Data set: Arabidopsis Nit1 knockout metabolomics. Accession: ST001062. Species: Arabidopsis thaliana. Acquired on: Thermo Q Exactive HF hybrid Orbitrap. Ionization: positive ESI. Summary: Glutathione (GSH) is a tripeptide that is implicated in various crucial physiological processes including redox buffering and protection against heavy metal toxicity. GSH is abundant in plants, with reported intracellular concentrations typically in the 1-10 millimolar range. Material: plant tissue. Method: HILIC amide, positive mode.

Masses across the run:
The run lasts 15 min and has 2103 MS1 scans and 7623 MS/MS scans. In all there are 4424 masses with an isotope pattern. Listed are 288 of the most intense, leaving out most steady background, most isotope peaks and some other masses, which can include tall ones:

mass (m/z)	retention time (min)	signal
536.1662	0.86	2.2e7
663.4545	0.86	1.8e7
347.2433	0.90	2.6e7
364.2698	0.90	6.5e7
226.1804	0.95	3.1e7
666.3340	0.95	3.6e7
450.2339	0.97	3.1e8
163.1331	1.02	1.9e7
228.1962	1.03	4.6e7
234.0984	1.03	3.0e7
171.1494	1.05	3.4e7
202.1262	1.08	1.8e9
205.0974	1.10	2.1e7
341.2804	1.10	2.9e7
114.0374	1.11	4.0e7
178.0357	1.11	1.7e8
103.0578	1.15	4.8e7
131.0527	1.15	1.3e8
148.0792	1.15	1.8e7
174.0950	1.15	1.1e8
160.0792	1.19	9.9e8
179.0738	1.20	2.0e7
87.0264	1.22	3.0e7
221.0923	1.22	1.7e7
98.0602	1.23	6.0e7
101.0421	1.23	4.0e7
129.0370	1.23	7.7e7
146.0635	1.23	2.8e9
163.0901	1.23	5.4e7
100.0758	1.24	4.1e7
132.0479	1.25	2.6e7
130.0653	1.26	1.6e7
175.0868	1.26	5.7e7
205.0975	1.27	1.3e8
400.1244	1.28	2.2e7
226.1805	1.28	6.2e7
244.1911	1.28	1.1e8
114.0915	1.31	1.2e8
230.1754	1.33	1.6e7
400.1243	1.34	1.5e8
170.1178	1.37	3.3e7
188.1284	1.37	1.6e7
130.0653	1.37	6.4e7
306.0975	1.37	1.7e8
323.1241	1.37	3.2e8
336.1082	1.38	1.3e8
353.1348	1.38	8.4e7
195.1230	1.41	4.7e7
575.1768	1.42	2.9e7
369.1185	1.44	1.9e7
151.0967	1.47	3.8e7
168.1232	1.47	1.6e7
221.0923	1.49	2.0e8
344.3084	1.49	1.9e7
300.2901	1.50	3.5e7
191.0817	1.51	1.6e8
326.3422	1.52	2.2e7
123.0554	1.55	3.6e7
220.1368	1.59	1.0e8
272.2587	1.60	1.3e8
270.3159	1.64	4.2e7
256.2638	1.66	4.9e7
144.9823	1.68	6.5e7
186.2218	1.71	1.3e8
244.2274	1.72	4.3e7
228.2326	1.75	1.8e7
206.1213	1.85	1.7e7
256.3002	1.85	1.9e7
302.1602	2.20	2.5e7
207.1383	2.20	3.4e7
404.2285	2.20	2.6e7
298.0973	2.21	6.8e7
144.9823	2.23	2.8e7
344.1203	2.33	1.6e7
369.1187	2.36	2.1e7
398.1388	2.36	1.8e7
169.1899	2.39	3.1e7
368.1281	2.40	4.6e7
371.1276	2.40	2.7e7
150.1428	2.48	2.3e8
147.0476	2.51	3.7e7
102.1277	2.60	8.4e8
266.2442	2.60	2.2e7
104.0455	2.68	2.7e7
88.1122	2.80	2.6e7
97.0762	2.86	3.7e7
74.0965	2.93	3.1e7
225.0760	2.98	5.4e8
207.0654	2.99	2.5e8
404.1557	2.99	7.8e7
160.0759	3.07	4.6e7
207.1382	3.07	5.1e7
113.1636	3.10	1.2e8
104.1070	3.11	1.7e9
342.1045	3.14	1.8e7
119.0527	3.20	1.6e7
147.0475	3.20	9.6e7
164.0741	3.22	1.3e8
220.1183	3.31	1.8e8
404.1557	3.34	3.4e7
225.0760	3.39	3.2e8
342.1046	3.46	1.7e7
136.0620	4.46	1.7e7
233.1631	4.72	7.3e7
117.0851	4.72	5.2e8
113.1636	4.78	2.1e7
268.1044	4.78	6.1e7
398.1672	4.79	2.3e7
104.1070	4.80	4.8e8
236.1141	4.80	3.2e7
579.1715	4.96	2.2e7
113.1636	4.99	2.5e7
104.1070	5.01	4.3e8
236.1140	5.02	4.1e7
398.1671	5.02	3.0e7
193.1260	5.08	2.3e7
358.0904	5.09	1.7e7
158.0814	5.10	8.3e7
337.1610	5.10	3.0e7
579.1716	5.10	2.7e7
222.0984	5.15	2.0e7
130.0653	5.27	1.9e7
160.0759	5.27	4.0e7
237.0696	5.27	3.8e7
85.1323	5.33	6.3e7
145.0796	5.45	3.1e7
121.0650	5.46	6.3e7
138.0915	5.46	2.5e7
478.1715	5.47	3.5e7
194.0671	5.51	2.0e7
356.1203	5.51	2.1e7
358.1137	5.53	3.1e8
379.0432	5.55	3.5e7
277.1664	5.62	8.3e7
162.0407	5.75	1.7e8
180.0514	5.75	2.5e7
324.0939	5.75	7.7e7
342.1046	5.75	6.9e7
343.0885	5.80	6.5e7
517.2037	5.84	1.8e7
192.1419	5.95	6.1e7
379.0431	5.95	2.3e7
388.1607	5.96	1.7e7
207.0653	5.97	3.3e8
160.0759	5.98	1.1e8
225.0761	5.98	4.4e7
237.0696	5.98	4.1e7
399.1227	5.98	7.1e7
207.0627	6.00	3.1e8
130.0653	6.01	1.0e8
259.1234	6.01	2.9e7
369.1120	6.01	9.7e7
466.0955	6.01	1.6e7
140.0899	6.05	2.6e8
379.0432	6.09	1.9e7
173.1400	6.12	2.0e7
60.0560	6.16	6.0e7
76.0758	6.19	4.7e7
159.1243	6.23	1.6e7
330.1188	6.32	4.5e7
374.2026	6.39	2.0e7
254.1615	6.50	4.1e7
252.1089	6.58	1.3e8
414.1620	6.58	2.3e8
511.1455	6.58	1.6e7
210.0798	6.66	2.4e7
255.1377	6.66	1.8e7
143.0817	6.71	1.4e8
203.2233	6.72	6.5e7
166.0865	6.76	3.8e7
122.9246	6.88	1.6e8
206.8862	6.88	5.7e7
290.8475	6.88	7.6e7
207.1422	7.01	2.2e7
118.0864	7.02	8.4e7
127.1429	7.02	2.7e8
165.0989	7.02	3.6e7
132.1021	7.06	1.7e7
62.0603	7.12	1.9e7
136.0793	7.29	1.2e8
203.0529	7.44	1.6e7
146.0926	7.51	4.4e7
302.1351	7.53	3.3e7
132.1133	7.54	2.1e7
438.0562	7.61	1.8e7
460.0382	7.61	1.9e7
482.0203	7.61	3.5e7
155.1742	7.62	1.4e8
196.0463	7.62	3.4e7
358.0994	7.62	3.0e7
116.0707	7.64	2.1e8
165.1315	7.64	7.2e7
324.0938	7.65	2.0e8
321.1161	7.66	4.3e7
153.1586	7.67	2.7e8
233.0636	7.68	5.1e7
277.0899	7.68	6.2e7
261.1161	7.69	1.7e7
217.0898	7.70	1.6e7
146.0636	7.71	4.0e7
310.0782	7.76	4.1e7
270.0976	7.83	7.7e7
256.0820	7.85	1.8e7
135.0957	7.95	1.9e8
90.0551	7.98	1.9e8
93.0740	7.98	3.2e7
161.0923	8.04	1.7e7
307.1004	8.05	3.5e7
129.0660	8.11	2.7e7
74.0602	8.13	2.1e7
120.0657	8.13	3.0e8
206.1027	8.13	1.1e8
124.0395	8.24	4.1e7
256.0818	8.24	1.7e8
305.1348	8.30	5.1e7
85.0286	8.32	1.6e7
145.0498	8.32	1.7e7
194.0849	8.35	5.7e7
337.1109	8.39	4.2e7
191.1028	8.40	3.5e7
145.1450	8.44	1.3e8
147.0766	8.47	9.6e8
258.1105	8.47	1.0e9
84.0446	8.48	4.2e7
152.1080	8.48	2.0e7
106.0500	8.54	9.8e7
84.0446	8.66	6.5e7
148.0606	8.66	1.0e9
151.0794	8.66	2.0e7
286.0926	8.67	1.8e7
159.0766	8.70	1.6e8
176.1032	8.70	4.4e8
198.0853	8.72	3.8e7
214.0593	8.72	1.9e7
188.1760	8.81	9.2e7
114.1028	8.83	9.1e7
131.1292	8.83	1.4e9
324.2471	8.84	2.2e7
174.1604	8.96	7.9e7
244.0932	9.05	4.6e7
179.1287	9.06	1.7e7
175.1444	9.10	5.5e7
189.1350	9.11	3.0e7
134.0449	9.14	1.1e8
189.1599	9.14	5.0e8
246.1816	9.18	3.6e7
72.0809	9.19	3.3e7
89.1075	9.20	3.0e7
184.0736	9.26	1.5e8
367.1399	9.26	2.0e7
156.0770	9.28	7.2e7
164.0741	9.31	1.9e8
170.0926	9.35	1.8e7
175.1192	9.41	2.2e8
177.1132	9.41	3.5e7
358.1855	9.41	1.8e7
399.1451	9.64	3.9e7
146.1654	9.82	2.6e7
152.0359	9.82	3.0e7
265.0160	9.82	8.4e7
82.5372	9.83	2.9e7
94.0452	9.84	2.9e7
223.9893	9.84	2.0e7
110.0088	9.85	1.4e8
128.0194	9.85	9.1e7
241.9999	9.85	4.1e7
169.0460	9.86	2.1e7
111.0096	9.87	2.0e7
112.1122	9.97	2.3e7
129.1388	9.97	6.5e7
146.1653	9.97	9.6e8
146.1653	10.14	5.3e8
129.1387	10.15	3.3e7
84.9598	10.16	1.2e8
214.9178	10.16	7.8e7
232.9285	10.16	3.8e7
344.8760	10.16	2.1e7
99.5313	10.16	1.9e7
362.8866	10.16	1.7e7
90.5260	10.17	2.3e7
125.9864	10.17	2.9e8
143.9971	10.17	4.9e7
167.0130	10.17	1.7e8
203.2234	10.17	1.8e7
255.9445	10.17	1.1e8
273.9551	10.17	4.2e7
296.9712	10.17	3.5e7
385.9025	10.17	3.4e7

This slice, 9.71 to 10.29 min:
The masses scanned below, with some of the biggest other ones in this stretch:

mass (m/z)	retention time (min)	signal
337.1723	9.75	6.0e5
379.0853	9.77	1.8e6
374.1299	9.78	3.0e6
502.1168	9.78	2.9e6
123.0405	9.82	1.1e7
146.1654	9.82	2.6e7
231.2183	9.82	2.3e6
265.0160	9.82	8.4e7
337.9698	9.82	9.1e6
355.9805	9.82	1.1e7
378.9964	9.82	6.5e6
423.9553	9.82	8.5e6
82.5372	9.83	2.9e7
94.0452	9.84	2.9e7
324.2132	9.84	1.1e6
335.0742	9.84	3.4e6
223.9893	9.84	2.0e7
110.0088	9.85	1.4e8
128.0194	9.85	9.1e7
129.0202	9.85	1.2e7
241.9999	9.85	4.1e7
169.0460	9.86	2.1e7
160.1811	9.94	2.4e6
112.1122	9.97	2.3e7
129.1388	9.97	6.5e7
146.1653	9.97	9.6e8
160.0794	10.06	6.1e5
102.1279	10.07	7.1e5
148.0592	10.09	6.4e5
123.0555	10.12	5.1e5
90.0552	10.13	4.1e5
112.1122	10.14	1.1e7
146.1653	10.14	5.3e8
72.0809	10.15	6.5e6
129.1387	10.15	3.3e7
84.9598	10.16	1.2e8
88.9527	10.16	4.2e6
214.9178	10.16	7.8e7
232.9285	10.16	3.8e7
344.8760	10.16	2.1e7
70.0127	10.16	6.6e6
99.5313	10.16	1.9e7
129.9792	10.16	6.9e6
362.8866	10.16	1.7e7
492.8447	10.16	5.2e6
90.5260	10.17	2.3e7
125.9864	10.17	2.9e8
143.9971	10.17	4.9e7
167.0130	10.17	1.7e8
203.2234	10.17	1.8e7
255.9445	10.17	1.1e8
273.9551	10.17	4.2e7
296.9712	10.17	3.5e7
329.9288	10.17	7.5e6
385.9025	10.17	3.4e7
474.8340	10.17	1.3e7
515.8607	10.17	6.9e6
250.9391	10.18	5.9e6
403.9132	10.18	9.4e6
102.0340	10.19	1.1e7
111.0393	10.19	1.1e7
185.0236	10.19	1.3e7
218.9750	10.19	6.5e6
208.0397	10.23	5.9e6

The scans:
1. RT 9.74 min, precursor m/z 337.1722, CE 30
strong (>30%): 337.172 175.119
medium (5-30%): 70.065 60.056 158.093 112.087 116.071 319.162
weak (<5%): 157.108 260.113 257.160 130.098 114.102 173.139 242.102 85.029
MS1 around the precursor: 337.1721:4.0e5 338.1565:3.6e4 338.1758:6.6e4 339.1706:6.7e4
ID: Fragment formulas: 175.119 C6H15N4O2+, 158.093 C6H12N3O2+, 112.087 C5H10N3+, 70.065 C4H8N+. C12H25N4O7+; most likely C12H24N4O7 as [M+H]+. No structure assigned. Estimated probability 0.99. Class: Carboxylic acids and derivatives.
Ranked candidates for C12H24N4O7 [M+H]+:
- N2-Fructopyranosylarginine, N=C(N)NCCCC(NCC1(O)OCC(O)C(O)C1O)C(=O)O (7%)
- N=C(N)N(CCCC(N)C(=O)O)CC1(O)OCC(O)C(O)C1O (3%)
- none of these (90%)

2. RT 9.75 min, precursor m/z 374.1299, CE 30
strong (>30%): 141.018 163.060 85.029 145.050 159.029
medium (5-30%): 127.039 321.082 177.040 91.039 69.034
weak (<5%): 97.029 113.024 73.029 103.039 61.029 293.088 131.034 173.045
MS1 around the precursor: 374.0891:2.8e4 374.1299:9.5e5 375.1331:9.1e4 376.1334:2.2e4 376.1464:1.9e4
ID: C12H24NO12+; most likely C12H20O12 as [M+NH4]+. No structure assigned. Estimated probability 0.99.

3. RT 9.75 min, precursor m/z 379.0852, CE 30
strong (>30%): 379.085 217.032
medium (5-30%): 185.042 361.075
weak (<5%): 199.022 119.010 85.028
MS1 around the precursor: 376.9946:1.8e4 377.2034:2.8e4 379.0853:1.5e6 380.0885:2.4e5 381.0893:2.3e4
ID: Elutes with scan 2, and the two masses fit one molecule, C12H20O12, as [M+NH4]+ there and [M+Na]+ here. So this ion is probably C12H20NaO12+.

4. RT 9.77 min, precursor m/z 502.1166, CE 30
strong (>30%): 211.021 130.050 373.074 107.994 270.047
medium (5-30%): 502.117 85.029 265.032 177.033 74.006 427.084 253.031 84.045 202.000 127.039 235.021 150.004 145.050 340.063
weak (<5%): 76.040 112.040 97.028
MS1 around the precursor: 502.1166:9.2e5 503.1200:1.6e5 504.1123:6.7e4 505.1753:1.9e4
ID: C16H28N3O11S2+; most likely C16H27N3O11S2 as [M+H]+. No structure assigned. Estimated probability 0.98. Class: Carboxylic acids and derivatives.
Ranked candidates for C16H27N3O11S2 [M+H]+:
- NC(CCC(=O)NC(CSSC1OC(CO)C(O)C(O)C1O)C(=O)NCC(=O)O)C(=O)O (in silico) (22%)
- none of these (78%)

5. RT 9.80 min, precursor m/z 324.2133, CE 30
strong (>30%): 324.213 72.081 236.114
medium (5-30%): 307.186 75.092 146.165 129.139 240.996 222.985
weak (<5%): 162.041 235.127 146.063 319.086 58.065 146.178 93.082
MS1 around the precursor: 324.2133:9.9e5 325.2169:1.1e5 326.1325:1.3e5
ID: Fragments: 307.186 C13H27N2O6+, 236.114 C9H18NO6+, 146.165 C7H20N3+, 129.139 C7H17N2+, 75.092 C3H11N2+, 72.081 C4H10N+. Best ion formula, uncertain: C13H30N3O6+. Estimated probability 0.51.

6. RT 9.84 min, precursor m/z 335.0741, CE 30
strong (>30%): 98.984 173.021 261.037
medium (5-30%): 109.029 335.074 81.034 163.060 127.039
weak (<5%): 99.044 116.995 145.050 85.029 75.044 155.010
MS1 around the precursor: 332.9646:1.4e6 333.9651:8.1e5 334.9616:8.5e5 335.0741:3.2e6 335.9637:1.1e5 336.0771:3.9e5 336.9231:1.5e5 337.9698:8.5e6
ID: Peaks explained: 173.021 C3H10O6P+, 98.984 H4O4P+. C9H20O11P+; most likely C9H19O11P as [M+H]+. No structure assigned. Estimated probability 1.00. Class: Glycerophospholipids.
Ranked candidates for C9H19O11P [M+H]+:
- Glycerylphosphoinositol, O=P(O)(OCC(O)CO)OC1C(O)C(O)C(O)C(O)C1O (39%)
- O=P(O)(OCC(O)CO)OC1OC(CO)C(O)C(O)C1O (4%)
- O=P(O)(OC(CO)CO)OC1C(O)C(O)C(O)C(O)C1O (in silico) (3%)
- none of these (54%)

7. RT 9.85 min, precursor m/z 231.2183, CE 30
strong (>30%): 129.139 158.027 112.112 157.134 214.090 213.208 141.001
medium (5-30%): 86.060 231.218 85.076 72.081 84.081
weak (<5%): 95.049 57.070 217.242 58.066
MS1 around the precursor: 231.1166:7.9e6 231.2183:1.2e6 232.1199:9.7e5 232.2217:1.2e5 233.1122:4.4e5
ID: Losses from the precursor: H2O to 213.208. C11H27N4O+; most likely C11H26N4O as [M+H]+. No structure assigned. This scan alone may not settle the call. Estimated probability 0.89. The spectrum may be mixed.
Ranked candidates for C11H26N4O [M+H]+:
- N-[3-[4-(3-aminopropylamino)butylamino]propyl]formamide, NCCCNCCCCNCCCNC=O (in silico) (13%)
- N-[2-[4-(3-aminopropylamino)butylamino]ethyl]acetamide, CC(=O)NCCNCCCCNCCCN (6%)
- none of these (81%)

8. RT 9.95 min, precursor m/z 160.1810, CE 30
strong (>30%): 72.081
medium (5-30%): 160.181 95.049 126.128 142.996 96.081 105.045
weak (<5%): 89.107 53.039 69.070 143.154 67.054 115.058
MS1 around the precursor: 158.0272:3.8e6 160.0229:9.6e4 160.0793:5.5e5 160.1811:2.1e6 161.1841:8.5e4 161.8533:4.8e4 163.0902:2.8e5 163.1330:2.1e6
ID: The ion is C8H22N3+. Estimated probability 1.00.

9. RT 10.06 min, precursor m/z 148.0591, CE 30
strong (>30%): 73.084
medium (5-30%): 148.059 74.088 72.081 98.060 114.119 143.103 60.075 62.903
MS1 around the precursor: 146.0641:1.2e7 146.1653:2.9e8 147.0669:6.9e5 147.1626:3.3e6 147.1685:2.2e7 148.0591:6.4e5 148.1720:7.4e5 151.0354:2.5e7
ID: Low-mass fragments fit 98.060 C5H8NO+, 72.081 C4H10N+. The spectrum may be mixed.

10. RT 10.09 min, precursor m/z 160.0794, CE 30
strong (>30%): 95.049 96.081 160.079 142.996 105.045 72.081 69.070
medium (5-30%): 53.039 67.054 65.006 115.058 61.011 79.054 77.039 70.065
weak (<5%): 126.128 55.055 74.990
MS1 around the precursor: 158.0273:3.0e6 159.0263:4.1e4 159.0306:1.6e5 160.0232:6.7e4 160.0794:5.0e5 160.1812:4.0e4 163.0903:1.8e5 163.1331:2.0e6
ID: Losses from the precursor: CH3NO to 115.058. Tentatively 6-methylsulfinylhexanenitrile, C[S+]([O-])CCCCCC#N (C7H13NOS, [M+H]+). Estimated probability 0.52.
Ranked candidates for C7H13NOS [M+H]+:
- 6-methylsulfinylhexanenitrile, C[S+]([O-])CCCCCC#N (52%)
- 6-(methylthio)hexanenitrile oxide, CSCCCCCC#[N+][O-] (7%)
- none of these (41%)

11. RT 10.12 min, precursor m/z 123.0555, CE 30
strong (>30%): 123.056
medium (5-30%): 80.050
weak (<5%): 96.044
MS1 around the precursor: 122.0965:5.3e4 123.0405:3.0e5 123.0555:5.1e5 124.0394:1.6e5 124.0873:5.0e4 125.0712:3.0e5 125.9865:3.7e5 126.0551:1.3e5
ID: Nicotinamide, NC(=O)c1cccnc1; C6H6N2O, [M+H]+. No standard was run. Estimated probability 0.91. Class: Pyridines and derivatives.
Ranked candidates for C6H6N2O [M+H]+:
- Nicotinamide, NC(=O)c1cccnc1 (91%)
- none of these (9%)

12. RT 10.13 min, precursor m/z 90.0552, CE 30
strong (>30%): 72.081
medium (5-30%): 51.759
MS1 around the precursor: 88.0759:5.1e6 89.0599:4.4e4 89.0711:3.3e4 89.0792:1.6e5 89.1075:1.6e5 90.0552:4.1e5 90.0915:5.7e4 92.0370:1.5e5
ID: Best ion formula, uncertain: C3H8NO2+. This scan alone may not settle the call. Much of the strong signal is not assigned to this ion.

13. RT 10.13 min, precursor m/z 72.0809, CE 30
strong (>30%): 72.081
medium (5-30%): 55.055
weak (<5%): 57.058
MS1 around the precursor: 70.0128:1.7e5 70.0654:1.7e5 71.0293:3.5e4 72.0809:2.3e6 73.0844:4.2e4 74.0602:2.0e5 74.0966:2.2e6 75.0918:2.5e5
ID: Losses from the precursor: NH3 to 55.055. The ion is C4H10N+. Possibly formed in the source. Estimated probability 1.00.

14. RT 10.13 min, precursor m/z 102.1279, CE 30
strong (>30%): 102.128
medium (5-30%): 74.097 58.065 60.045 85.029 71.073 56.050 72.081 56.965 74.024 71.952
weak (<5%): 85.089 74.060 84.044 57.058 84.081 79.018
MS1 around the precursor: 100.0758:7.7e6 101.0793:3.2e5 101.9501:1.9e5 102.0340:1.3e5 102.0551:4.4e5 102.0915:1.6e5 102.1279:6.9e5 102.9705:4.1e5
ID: Losses from the precursor: C2H4 to 74.097. Assigned ions: 74.097 C4H12N+, 58.065 C3H8N+. Tentatively Triethylamine, CCN(CC)CC (C6H15N, [M+H]+). The spectrum may be mixed.

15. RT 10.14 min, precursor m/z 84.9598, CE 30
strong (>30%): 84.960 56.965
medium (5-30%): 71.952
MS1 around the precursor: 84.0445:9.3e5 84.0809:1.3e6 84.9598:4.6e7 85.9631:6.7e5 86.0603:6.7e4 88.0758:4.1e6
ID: Likely inorganic or metal-containing ion. Estimated probability 0.80.

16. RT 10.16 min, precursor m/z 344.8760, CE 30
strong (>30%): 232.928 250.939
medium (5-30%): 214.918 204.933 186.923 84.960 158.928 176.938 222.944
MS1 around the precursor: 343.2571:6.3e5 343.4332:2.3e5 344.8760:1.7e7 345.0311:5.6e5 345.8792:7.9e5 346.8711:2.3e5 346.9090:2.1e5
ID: Likely inorganic or metal-containing ion. Estimated probability 0.80.

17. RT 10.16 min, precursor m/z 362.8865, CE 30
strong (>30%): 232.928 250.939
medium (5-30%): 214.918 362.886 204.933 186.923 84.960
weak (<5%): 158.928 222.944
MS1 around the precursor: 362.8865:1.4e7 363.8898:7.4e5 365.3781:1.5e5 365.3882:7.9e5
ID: Likely inorganic or metal-containing ion. Estimated probability 0.80.

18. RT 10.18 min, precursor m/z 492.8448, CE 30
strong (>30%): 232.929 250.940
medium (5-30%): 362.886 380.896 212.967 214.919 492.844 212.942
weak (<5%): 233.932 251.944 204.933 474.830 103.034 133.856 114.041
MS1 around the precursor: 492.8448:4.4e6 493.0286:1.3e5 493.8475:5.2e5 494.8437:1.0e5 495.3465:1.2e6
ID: Likely inorganic or metal-containing ion. Estimated probability 0.80.

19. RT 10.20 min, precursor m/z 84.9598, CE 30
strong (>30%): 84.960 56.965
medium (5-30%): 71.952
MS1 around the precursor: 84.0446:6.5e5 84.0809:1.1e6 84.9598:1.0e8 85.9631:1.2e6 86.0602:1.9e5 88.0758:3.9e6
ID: Likely inorganic or metal-containing ion. Estimated probability 0.80.

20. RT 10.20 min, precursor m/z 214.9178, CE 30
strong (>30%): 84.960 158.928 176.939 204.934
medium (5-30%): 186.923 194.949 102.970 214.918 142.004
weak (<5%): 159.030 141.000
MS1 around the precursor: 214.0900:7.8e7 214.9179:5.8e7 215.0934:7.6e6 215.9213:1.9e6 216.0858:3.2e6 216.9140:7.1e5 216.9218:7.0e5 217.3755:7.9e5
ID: Likely inorganic or metal-containing ion. Estimated probability 0.80.

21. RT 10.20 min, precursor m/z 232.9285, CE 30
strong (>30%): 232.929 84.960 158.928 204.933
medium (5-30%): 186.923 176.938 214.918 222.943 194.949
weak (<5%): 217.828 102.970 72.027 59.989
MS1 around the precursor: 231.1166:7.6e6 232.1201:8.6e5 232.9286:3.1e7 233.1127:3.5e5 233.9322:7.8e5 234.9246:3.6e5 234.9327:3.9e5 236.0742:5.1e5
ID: Likely inorganic or metal-containing ion. Estimated probability 0.80.

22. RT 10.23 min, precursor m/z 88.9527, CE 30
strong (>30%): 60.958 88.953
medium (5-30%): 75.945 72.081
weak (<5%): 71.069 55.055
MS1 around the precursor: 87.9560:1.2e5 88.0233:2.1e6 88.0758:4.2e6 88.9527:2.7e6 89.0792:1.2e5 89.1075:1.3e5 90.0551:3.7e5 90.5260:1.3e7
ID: Likely inorganic or metal-containing ion. Estimated probability 0.80.

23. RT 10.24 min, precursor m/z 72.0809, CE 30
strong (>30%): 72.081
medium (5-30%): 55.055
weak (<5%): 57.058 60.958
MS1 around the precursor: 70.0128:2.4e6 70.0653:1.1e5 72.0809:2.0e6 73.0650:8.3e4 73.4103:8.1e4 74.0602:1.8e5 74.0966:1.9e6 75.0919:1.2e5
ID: Losses from the precursor: NH3 to 55.055. The ion is C4H10N+. Possibly formed in the source. Estimated probability 1.00.

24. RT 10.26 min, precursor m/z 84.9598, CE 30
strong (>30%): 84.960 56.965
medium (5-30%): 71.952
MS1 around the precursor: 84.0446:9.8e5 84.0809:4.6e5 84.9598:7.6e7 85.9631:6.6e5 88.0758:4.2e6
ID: Likely inorganic or metal-containing ion. Estimated probability 0.80.

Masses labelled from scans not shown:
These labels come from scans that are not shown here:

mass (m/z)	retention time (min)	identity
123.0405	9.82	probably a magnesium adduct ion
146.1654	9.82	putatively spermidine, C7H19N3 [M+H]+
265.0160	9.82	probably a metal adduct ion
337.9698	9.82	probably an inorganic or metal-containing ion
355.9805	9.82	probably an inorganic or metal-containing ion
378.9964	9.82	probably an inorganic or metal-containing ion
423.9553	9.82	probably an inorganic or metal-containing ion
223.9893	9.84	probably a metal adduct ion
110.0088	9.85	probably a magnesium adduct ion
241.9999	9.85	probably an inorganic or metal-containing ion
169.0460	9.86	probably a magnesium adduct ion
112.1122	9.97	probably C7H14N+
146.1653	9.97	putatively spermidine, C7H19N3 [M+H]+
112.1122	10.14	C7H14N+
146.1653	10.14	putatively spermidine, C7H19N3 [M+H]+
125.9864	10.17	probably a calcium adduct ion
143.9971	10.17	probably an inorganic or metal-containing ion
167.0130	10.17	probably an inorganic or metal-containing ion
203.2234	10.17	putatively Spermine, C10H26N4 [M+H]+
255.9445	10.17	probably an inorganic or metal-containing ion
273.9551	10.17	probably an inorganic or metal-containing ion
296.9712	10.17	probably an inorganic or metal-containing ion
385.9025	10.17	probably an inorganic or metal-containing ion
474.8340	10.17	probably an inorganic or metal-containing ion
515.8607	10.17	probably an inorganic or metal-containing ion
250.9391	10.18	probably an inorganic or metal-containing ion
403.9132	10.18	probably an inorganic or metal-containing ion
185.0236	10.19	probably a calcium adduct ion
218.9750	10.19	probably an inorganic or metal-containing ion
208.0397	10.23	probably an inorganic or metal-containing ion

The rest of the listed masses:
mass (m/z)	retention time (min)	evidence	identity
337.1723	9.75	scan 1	probably C12H24N4O7 [M+H]+
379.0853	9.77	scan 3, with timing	probably [M+Na]+ of the molecule that gives 374.1299 (C12H20O12)
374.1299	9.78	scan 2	probably C12H20O12 [M+NH4]+
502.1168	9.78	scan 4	probably C16H27N3O11S2 [M+H]+
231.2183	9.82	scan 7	probably C11H26N4O [M+H]+ (the spectrum may be mixed)
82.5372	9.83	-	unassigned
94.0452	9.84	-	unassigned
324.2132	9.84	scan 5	tentatively C13H30N3O6+
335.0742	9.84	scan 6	probably C9H19O11P [M+H]+
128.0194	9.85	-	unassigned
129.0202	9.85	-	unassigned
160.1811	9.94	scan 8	C8H22N3+
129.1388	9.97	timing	probably [M+H-NH3]+ of the molecule that gives 146.1653 (putatively spermidine)
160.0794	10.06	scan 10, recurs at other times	tentatively 6-methylsulfinylhexanenitrile, C7H13NOS [M+H]+ (perhaps background, or a peak's tail)
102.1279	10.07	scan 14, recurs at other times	tentatively Triethylamine, C6H15N [M+H]+ (the spectrum may be mixed), usually a lab contaminant (perhaps background, or a peak's tail)
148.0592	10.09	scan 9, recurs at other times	unassigned (perhaps background, or a peak's tail)
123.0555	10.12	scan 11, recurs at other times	Nicotinamide, C6H6N2O [M+H]+ (perhaps background, or a peak's tail)
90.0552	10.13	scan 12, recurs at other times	tentatively C3H8NO2+ (the spectrum may be mixed) (perhaps background, or a peak's tail)
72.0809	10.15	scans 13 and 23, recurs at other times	C4H10N+ (perhaps background, or a peak's tail)
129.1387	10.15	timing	probably [M+H-NH3]+ of the molecule that gives 146.1653 (putatively spermidine)
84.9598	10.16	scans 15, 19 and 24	probably an inorganic or metal-containing ion
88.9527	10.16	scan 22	probably an inorganic or metal-containing ion
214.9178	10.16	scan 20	probably an inorganic or metal-containing ion
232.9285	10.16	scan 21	probably an inorganic or metal-containing ion
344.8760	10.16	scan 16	probably an inorganic or metal-containing ion
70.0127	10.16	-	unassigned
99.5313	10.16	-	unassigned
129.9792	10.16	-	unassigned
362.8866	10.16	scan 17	probably an inorganic or metal-containing ion
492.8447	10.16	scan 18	probably an inorganic or metal-containing ion
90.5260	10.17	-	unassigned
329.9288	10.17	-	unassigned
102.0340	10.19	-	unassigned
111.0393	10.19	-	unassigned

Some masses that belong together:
- At 9.78 min, 2 masses probably come from one molecule, C12H20O12: 374.1299 [M+NH4]+ and 379.0853 [M+Na]+.
- At 9.97 min, 2 masses probably come from one molecule, putatively spermidine (C7H19N3): 146.1653 [M+H]+ and 129.1388 [M+H-NH3]+.
- At 10.14 min, 2 masses probably come from one molecule, putatively spermidine (C7H19N3): 146.1653 [M+H]+ and 129.1387 [M+H-NH3]+.